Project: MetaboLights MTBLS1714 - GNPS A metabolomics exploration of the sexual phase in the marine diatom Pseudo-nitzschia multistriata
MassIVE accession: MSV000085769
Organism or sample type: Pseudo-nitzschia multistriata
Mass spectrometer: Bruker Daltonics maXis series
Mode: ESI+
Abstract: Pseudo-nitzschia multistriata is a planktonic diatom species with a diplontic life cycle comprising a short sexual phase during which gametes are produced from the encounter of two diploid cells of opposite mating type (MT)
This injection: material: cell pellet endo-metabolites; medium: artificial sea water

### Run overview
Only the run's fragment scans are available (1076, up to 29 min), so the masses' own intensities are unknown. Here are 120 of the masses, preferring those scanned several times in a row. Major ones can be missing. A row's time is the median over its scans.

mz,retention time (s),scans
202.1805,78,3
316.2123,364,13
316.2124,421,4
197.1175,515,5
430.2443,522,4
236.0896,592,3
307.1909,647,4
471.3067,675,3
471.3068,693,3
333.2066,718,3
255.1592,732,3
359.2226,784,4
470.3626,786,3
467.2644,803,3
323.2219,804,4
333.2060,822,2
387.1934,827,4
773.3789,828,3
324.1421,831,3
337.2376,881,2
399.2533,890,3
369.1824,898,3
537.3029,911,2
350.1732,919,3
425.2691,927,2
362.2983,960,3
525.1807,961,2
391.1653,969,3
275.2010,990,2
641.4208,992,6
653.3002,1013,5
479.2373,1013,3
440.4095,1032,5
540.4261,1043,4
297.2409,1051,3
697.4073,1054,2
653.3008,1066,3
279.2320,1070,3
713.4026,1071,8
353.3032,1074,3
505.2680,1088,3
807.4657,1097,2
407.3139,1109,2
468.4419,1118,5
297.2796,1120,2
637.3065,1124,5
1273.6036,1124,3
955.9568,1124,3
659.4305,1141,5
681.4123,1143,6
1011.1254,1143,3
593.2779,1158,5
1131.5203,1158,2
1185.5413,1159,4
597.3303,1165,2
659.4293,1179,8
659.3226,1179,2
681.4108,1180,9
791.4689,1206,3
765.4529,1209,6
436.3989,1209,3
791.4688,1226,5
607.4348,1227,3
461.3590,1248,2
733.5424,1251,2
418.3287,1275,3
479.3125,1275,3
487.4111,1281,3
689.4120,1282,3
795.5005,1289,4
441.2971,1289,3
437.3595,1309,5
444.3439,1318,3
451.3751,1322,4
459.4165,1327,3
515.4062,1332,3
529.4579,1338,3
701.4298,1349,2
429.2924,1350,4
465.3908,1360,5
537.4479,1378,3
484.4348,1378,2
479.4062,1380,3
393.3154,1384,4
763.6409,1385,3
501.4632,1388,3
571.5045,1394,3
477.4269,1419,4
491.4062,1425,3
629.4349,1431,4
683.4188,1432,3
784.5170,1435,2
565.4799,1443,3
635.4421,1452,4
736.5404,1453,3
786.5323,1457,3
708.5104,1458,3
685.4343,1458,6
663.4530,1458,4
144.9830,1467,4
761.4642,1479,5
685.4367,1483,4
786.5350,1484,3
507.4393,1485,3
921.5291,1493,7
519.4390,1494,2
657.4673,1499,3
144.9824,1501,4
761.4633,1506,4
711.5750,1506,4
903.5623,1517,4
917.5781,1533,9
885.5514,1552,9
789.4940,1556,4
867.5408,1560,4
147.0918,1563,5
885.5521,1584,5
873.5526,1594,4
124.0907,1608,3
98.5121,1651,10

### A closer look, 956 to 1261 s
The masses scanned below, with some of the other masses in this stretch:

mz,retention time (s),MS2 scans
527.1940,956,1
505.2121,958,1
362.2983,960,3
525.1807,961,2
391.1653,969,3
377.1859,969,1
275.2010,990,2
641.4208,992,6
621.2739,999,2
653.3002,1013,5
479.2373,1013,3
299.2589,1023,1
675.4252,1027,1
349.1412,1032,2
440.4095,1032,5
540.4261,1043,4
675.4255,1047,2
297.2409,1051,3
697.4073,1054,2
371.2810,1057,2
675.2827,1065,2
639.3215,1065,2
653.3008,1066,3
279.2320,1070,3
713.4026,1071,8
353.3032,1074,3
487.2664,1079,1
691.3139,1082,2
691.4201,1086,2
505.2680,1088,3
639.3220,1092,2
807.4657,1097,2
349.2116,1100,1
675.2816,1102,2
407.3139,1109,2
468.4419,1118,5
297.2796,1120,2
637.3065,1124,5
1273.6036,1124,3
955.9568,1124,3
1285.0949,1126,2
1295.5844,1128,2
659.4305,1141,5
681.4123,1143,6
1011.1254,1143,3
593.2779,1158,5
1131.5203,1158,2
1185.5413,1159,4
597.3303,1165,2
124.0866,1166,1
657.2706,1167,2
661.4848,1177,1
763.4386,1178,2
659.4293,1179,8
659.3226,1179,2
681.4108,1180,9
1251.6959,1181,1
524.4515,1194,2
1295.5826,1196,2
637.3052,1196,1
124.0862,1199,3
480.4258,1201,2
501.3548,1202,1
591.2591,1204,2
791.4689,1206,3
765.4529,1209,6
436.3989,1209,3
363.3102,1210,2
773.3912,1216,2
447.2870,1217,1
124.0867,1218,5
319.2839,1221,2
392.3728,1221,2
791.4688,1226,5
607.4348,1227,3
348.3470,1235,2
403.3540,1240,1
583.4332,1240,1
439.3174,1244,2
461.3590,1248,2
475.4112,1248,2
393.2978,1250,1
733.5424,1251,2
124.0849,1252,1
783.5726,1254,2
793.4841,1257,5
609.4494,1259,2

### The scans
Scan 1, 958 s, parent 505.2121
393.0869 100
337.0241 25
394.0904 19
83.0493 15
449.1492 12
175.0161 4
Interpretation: Mass differences fit C4H8 to 449.1492. Low-mass fragments fit 83.0493 C5H7O+. No formula scored well. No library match.

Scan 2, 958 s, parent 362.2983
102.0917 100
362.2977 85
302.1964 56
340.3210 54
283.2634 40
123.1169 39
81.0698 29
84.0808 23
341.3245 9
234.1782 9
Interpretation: Low-mass fragments fit 123.1169 C9H15+, 102.0917 C5H12NO+, 84.0808 C5H10N+, 81.0698 C6H9+. No formula scored well. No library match.

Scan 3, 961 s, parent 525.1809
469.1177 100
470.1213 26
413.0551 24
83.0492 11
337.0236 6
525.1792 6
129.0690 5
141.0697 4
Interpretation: Ion C25H35O8P2+, likely [M+H]+ of C25H34O8P2; structure open.
Annotated peaks: 83.0492 C5H7O+ | 141.0697 C11H9+ | 337.0236 C11H15O8P2+ | 413.0551 C17H19O8P2+ | 469.1177 C21H27O8P2+ | 525.1792 precursor
Ranked candidates for C25H34O8P2 [M+H]+: 12% CC(C)(C)c1ccc(OP2(=O)OCC3(CO2)COP(=O)(Oc2ccc(C(C)(C)C)cc2)OC3)cc1 (in silico) | 5% CC(C)(C)c1ccccc1OP1(=O)OCC2(CO1)COP(=O)(Oc1ccccc1C(C)(C)C)OC2 (in silico) | 83% none of these

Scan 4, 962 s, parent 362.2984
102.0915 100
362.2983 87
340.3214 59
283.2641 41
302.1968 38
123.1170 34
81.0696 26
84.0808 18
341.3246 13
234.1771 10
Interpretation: Low-mass fragments fit 123.1170 C9H15+, 102.0915 C5H12NO+, 84.0808 C5H10N+, 81.0696 C6H9+. No formula scored well. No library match.

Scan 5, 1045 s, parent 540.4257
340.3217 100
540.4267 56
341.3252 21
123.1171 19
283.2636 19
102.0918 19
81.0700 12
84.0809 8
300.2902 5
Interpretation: Ion C31H58NO6+, likely [M+H]+ of C31H57NO6; structure open. Likely class: Fatty Acyls.
Annotated peaks: 81.0700 C6H9+ | 84.0809 C5H10N+ | 102.0918 C5H12NO+ | 123.1171 C9H15+ | 283.2636 C18H35O2+ | 300.2902 C18H38NO2+ | 340.3217 C21H42NO2+ | 540.4267 precursor
Ranked candidates for C31H57NO6 [M+H]+: 23% CCCCCCCCCCCCCCCC(=O)OCCN1C(C)(C)CC(OC(=O)CCC(=O)O)CC1(C)C (in silico) | 77% none of these

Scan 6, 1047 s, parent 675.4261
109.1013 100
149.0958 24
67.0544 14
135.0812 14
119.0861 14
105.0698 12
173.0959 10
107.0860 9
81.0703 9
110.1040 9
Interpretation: Tentatively CC(=O)OC1CC(C)(C)C(=C=CC(=CC=CC(C)=CC=CC=C(C)C=CC=C(C)C(=O)CC23OC2(C)CC(O)CC3(C)C)CO)C(C)(O)C1 or a related isomer (C42H58O7, [M+H]+). Likely class: Prenol lipids.
Annotated peaks: 67.0544 C5H7+ | 81.0703 C6H9+ | 105.0698 C8H9+ | 107.0860 C8H11+ | 109.1013 C8H13+ | 119.0861 C9H11+ | 135.0812 C9H11O+ | 149.0958 C10H13O+ | 173.0959 C12H13O+
Ranked candidates for C42H58O7 [M+H]+: 26% CC(=O)OC1CC(C)(C)C(=C=CC(=CC=CC(C)=CC=CC=C(C)C=CC=C(C)C(=O)CC23OC2(C)CC(O)CC3(C)C)CO)C(C)(O)C1 | 4% CC(=O)OC1CC(C)(C)C(=C2OC2C(C)=CC=CC(C)=CC=CC=C(C)C=CC=C(C)C(=O)CC23OC2(C)CC(O)CC3(C)C)C(C)(O)C1 | 70% none of these

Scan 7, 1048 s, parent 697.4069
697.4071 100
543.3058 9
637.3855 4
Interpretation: Composition C42H58NaO7+; not identified further. This ion alone may not settle the call.

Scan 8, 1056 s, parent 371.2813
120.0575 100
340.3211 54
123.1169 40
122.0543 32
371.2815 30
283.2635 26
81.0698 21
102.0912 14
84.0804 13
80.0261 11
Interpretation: Low-mass fragments fit 123.1169 C9H15+, 102.0912 C5H12NO+, 84.0804 C5H10N+, 81.0698 C6H9+. No formula scored well. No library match.

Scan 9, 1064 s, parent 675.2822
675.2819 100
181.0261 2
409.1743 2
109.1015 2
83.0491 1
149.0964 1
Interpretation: Low-mass fragments fit 149.0964 C10H13O+, 109.1015 C8H13+, 83.0491 C5H7O+. No formula scored well. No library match.

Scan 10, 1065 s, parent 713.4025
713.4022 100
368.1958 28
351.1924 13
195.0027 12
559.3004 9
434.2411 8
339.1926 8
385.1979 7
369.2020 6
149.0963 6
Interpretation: Tentative composition C42H58NaO8+.
Annotated peaks: 149.0963 C10H13O+ | 339.1926 C20H28NaO3+ | 351.1924 C21H28NaO3+ | 368.1958 C21H29NaO4+• | 385.1979 C21H30NaO5+ | 713.4022 precursor

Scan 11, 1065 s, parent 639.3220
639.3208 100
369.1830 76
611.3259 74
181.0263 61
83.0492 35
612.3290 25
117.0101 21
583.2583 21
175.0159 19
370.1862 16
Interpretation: Mass differences fit CO to 611.3259, C4H8 to 583.2583. Low-mass fragments fit 83.0492 C5H7O+. No formula scored well. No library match.

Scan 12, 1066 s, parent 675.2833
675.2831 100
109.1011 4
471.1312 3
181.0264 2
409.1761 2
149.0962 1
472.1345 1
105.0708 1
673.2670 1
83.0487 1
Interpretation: Low-mass fragments fit 149.0962 C10H13O+, 109.1011 C8H13+. No formula scored well. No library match.

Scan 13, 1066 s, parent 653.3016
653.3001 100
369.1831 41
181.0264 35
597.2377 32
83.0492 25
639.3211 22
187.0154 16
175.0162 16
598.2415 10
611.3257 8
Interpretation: Tentative composition C33H51O9P2+.
Annotated peaks: 83.0492 C5H7O+ | 175.0162 C6H8O4P+ | 181.0264 C5H10O5P+ | 187.0154 C7H8O4P+ | 369.1831 C19H30O5P+ | 597.2377 C29H43O9P2+ | 653.3001 precursor

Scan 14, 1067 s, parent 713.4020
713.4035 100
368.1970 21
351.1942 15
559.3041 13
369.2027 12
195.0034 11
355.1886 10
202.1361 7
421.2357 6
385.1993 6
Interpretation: Tentative composition C42H58NaO8+.
Annotated peaks: 202.1361 C14H18O+• | 351.1942 C21H28NaO3+ | 355.1886 C20H28NaO4+ | 368.1970 C21H29NaO4+• | 385.1993 C21H30NaO5+ | 421.2357 C25H34NaO4+ | 713.4035 precursor

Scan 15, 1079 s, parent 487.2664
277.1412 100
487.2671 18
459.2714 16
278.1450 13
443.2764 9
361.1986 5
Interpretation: Tentative composition C26H40NaO7+.
Annotated peaks: 277.1412 C14H22NaO4+ | 361.1986 C19H30NaO5+ | 443.2764 C25H40NaO5+ | 459.2714 C25H40NaO6+ | 487.2671 precursor
Ranked candidates for C26H40O7 [M+Na]+: 46% Lasiojasmonate C, CCC=CCC1C(=O)CCC1CC(=O)OCC1C(C)OC(OCC2C(C)OC(=O)C2C)C1C | 54% none of these

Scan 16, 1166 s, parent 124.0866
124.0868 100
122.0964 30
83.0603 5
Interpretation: Tentative composition C6H10N3+.

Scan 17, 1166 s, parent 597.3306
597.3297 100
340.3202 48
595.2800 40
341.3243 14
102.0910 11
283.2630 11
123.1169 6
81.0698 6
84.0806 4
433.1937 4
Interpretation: Low-mass fragments fit 123.1169 C9H15+, 84.0806 C5H10N+, 81.0698 C6H9+. No formula scored well. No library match.

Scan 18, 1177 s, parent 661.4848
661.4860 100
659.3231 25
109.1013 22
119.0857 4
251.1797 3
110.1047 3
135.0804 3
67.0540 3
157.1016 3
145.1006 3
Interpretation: Low-mass fragments fit 157.1016 C12H13+, 135.0804 C9H11O+, 119.0857 C9H11+, 109.1013 C8H13+, 67.0540 C5H7+. No formula scored well. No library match.

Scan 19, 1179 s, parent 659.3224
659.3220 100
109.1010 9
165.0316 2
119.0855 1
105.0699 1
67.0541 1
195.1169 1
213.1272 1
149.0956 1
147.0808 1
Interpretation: Low-mass fragments fit 119.0855 C9H11+, 109.1010 C8H13+, 105.0699 C8H9+, 67.0541 C5H7+. No formula scored well. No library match.

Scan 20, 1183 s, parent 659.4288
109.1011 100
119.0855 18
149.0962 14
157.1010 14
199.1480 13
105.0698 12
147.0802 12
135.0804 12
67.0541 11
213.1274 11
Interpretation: C42H58O6, seen as [M+H]+. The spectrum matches Fucoxanthin, CC(=O)OC1CC(C)(C)C(=C=CC(C)=CC=CC(C)=CC=CC=C(C)C=CC=C(C)C(=O)CC23OC2(C)CC(O)CC3(C)C)C(C)(O)C1 (MSI level 2). (Lipids and lipid-like molecules / Prenol lipids).
Annotated peaks: 67.0541 C5H7+ | 105.0698 C8H9+ | 109.1011 C8H13+ | 119.0855 C9H11+ | 135.0804 C9H11O+ | 147.0802 C10H11O+ | 149.0962 C10H13O+ | 157.1010 C12H13+ | 199.1480 C15H19+ | 213.1274 C15H17O+

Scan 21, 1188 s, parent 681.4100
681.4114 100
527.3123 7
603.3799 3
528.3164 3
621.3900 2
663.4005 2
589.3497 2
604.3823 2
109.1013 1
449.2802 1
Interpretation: Comes out with scan 20, and together they fit one molecule, C42H58O6, as [M+H]+ there and [M+Na]+ here. Likely Fucoxanthin, CC(=O)OC1CC(C)(C)C(=C=CC(C)=CC=CC(C)=CC=CC=C(C)C=CC=C(C)C(=O)CC23OC2(C)CC(O)CC3(C)C)C(C)(O)C1 (C42H58O6, [M+Na]+). Likely class: Prenol lipids.
Annotated peaks: 109.1013 C8H13+ | 527.3123 C33H44NaO4+ | 589.3497 C35H50NaO6+ | 603.3799 C40H52NaO3+ | 621.3900 C40H54NaO4+ | 663.4005 C42H56NaO5+ | 681.4114 precursor
Ranked candidates for C42H58O6 [M+Na]+: 81% Fucoxanthin, CC(=O)OC1CC(C)(C)C(=C=CC(C)=CC=CC(C)=CC=CC=C(C)C=CC=C(C)C(=O)CC23OC2(C)CC(O)CC3(C)C)C(C)(O)C1 | 3% CC(=O)OC1CC(C)(C)C2(C=CC(C)=CC=CC(C)=CC=CC=C(C)C=CC=C(C)C(=O)CC34OC3(C)CC(O)CC4(C)C)OC2(C)C1 | 16% none of these

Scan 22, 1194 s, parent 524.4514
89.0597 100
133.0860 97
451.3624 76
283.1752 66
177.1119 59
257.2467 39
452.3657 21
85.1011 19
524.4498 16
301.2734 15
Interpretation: Ion C28H62NO7+, likely [M+NH4]+ of C28H58O7; structure open. Likely class: Organooxygen compounds.
Annotated peaks: 85.1011 C6H13+ | 283.1752 C12H27O7+ | 451.3624 C24H51O7+ | 524.4498 precursor
Ranked candidates for C28H58O7 [M+NH4]+: 12% CCCCCCCCCCCCOCCOCCOCCOCCOCCOCCOC(C)(C)C (in silico) | 88% none of these

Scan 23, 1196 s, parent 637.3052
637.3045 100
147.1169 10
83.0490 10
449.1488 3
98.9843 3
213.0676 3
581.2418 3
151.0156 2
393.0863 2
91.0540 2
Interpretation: Mass differences fit C4H8 to 581.2418. Low-mass fragments fit 147.1169 C11H15+, 91.0540 C7H7+, 83.0490 C5H7O+. No formula scored well. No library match.

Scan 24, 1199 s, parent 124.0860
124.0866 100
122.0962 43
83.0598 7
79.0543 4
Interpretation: Ion C6H10N3+, likely [M+H]+ of C6H9N3; structure open.

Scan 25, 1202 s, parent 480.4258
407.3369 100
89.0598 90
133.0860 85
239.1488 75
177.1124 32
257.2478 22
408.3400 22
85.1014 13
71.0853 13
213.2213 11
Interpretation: Tentatively CCCCCCCCCCCCOCCOCCOCCOCCOCCOCCCC or a related isomer (C26H54O6, [M+NH4]+).
Annotated peaks: 71.0853 C5H11+ | 85.1014 C6H13+ | 213.2213 C14H29O+ | 239.1488 C10H23O6+ | 257.2478 C16H33O2+ | 407.3369 C22H47O6+

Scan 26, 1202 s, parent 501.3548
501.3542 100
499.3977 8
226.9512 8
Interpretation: Elutes with scan 25, and together they fit one molecule, C26H54O6, as [M+NH4]+ there and [M+K]+ here. The ion is then C26H54KO6+.

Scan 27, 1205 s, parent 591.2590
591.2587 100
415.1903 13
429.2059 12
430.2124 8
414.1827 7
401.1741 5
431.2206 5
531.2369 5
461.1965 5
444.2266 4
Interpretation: Tentative composition C35H35N4O5+. Likely class: Tetrapyrroles and derivatives.
Annotated peaks: 414.1827 C25H24N3O3+ | 415.1903 C27H27O4+ | 429.2059 C28H29O4+ | 430.2124 C26H28N3O3+ | 461.1965 C29H25N4O2+ | 591.2587 precursor
Ranked candidates for C35H34N4O5 [M+H]+: 22% C=CC1=C(C)c2cc3[nH]c(cc4nc(cc5[nH]c(cc1n2)c(C)c5C(=O)CC(=O)OC)C(CCC(=O)O)=C4C)c(C)c3C=C | 3% C=Cc1c(C)c2cc3nc(c4c5nc(cc6[nH]c(cc1[nH]2)c(C)c6CC)C(C)=C5C(=O)OC(=O)C4)C1(CC1CC(=O)O)C3C | 75% none of these

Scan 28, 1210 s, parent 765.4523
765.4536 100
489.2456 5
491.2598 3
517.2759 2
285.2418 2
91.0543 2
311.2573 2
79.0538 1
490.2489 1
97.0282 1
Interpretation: Low-mass fragments fit 91.0543 C7H7+, 79.0538 C6H7+. No formula scored well. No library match.

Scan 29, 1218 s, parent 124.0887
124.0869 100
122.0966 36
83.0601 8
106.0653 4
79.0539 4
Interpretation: Ion C6H10N3+, likely [M+H]+ of C6H9N3; structure open.

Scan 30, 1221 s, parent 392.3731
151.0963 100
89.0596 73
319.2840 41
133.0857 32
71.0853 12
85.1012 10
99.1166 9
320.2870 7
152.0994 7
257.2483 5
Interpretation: Tentatively 1-[2-[2-(2-hexoxyethoxy)ethoxy]ethoxy]decane, CCCCCCCCCCOCCOCCOCCOCCCCCC or a related isomer (C22H46O4, [M+NH4]+). Likely class: Organooxygen compounds.
Annotated peaks: 71.0853 C5H11+ | 85.1012 C6H13+ | 99.1166 C7H15+ | 151.0963 C6H15O4+ | 319.2840 C18H39O4+

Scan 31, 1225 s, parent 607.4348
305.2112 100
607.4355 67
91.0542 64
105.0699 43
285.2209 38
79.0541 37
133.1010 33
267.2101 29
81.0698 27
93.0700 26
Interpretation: Tentative composition C39H59O5+.
Annotated peaks: 79.0541 C6H7+ | 81.0698 C6H9+ | 91.0542 C7H7+ | 93.0700 C7H9+ | 105.0699 C8H9+ | 133.1010 C10H13+ | 285.2209 C20H29O+ | 305.2112 C19H29O3+ | 607.4355 precursor

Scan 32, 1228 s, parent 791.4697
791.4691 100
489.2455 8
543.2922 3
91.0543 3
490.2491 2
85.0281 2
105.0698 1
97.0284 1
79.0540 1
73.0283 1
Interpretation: Low-mass fragments fit 105.0698 C8H9+, 97.0284 C5H5O2+, 91.0543 C7H7+, 85.0281 C4H5O2+, 79.0540 C6H7+, 73.0283 C3H5O2+. No formula scored well. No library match.

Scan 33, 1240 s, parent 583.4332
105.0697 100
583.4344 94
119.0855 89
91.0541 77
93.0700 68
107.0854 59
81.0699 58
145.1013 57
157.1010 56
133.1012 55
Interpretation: Tentative composition C37H59O5+.
Annotated peaks: 81.0699 C6H9+ | 91.0541 C7H7+ | 93.0700 C7H9+ | 105.0697 C8H9+ | 107.0854 C8H11+ | 119.0855 C9H11+ | 133.1012 C10H13+ | 145.1013 C11H13+ | 157.1010 C12H13+ | 583.4344 precursor

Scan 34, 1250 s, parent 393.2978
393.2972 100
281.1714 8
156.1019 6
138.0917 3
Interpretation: Composition C22H42NaO4+; not identified further. A better scan would help confirm this.

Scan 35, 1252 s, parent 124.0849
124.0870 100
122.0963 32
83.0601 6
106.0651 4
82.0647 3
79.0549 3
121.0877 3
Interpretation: Low-mass fragments fit 83.0601 C4H7N2+, 82.0647 C5H8N+. No formula scored well. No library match.

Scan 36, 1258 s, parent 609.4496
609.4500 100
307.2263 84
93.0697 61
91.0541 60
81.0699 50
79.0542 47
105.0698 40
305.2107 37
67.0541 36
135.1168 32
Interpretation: Tentative composition C39H61O5+.
Annotated peaks: 67.0541 C5H7+ | 79.0542 C6H7+ | 81.0699 C6H9+ | 91.0541 C7H7+ | 93.0697 C7H9+ | 105.0698 C8H9+ | 135.1168 C10H15+ | 305.2107 C19H29O3+ | 307.2263 C19H31O3+ | 609.4500 precursor

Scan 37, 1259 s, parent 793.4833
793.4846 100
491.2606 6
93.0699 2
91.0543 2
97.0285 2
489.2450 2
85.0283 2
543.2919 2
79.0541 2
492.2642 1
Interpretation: Low-mass fragments fit 97.0285 C5H5O2+, 93.0699 C7H9+, 91.0543 C7H7+, 85.0283 C4H5O2+, 79.0541 C6H7+. No formula scored well. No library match.

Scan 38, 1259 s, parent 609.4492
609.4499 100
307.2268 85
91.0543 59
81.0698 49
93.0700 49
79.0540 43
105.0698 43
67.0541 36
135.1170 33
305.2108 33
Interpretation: Tentative composition C39H61O5+.
Annotated peaks: 67.0541 C5H7+ | 79.0540 C6H7+ | 81.0698 C6H9+ | 91.0543 C7H7+ | 93.0700 C7H9+ | 105.0698 C8H9+ | 135.1170 C10H15+ | 305.2108 C19H29O3+ | 307.2268 C19H31O3+ | 609.4499 precursor

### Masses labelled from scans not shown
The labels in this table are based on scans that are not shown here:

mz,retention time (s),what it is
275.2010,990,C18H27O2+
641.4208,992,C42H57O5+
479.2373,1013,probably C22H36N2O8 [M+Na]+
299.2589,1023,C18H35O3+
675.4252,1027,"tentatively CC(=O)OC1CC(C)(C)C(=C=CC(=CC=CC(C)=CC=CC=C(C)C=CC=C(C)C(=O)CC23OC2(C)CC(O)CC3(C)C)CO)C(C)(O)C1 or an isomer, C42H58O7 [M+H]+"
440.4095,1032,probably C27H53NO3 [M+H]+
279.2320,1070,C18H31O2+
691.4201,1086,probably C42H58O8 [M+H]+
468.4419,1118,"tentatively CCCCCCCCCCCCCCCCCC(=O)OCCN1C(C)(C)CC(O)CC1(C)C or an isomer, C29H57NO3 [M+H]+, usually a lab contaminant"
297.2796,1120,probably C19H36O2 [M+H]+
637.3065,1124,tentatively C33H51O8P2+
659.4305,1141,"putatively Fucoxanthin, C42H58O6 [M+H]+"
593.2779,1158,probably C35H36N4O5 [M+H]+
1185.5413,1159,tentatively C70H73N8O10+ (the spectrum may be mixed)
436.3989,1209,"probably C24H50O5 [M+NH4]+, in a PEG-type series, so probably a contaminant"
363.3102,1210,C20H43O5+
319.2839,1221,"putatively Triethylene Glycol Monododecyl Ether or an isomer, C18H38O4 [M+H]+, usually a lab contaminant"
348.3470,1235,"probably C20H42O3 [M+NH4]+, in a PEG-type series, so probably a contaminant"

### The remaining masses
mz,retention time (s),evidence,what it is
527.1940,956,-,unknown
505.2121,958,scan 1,unknown
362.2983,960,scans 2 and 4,unknown
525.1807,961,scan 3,probably C25H34O8P2 [M+H]+
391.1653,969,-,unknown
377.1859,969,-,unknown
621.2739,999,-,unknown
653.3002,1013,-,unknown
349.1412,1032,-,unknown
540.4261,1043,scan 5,probably C31H57NO6 [M+H]+
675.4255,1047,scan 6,"tentatively CC(=O)OC1CC(C)(C)C(=C=CC(=CC=CC(C)=CC=CC=C(C)C=CC=C(C)C(=O)CC23OC2(C)CC(O)CC3(C)C)CO)C(C)(O)C1 or an isomer, C42H58O7 [M+H]+"
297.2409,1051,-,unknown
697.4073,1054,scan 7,probably C42H58NaO7+
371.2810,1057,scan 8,unknown
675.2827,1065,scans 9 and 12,unknown
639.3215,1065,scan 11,unknown
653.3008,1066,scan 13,tentatively C33H51O9P2+
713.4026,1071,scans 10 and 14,tentatively C42H58NaO8+
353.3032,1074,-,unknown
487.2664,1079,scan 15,tentatively C26H40NaO7+
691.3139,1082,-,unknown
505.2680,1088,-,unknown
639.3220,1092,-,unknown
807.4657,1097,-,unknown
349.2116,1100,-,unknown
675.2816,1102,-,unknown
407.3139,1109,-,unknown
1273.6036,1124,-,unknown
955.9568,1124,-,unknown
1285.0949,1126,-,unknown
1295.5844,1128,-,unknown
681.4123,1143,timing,probably [M+Na]+ of the molecule that gives 659.4305 (putatively Fucoxanthin)
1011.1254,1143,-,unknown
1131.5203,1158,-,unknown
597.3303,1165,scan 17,unknown
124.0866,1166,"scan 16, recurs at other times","tentatively C6H10N3+ (perhaps background, or a peak's tail)"
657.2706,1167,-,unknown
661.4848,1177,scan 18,unknown
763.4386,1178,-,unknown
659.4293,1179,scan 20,"putatively Fucoxanthin, C42H58O6 [M+H]+"
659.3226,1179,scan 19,unknown
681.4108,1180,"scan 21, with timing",probably [M+Na]+ of the molecule that gives 659.4293 (putatively Fucoxanthin)
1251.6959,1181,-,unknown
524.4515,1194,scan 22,"probably C28H58O7 [M+NH4]+, in a PEG-type series, so probably a contaminant"
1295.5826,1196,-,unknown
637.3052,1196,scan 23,unknown
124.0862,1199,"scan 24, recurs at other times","probably C6H9N3 [M+H]+ (perhaps background, or a peak's tail)"
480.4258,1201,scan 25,"tentatively CCCCCCCCCCCCOCCOCCOCCOCCOCCOCCCC or an isomer, C26H54O6 [M+NH4]+, usually a lab contaminant"
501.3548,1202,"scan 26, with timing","probably [M+K]+ of the molecule that gives 480.4258 (tentatively CCCCCCCCCCCCOCCOCCOCCOCCOCCOCCCC or an isomer), usually a lab contaminant"
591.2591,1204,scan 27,tentatively C35H35N4O5+
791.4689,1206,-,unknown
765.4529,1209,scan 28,unknown
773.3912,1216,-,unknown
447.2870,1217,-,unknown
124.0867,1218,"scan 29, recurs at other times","probably C6H9N3 [M+H]+ (perhaps background, or a peak's tail)"
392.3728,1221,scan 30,"tentatively 1-[2-[2-(2-hexoxyethoxy)ethoxy]ethoxy]decane or an isomer, C22H46O4 [M+NH4]+, usually a lab contaminant"
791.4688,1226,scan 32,unknown
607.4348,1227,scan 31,tentatively C39H59O5+
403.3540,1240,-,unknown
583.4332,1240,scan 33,tentatively C37H59O5+
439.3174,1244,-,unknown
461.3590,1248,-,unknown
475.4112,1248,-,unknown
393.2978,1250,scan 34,probably C22H42NaO4+
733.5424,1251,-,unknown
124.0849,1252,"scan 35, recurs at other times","unknown (perhaps background, or a peak's tail)"
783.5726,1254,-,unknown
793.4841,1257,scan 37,unknown
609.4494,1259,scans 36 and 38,tentatively C39H61O5+

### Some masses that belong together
- At 1141 s, 2 masses probably come from one molecule, putatively Fucoxanthin (C42H58O6): 659.4305 [M+H]+ and 681.4123 [M+Na]+.
- At 1179 s, 2 masses probably come from one molecule, putatively Fucoxanthin (C42H58O6): 659.4293 [M+H]+ and 681.4108 [M+Na]+.
- At 1201 s, 2 masses probably come from one molecule, tentatively CCCCCCCCCCCCOCCOCCOCCOCCOCCOCCCC or an isomer (C26H54O6), usually a lab contaminant: 480.4258 [M+NH4]+ and 501.3548 [M+K]+.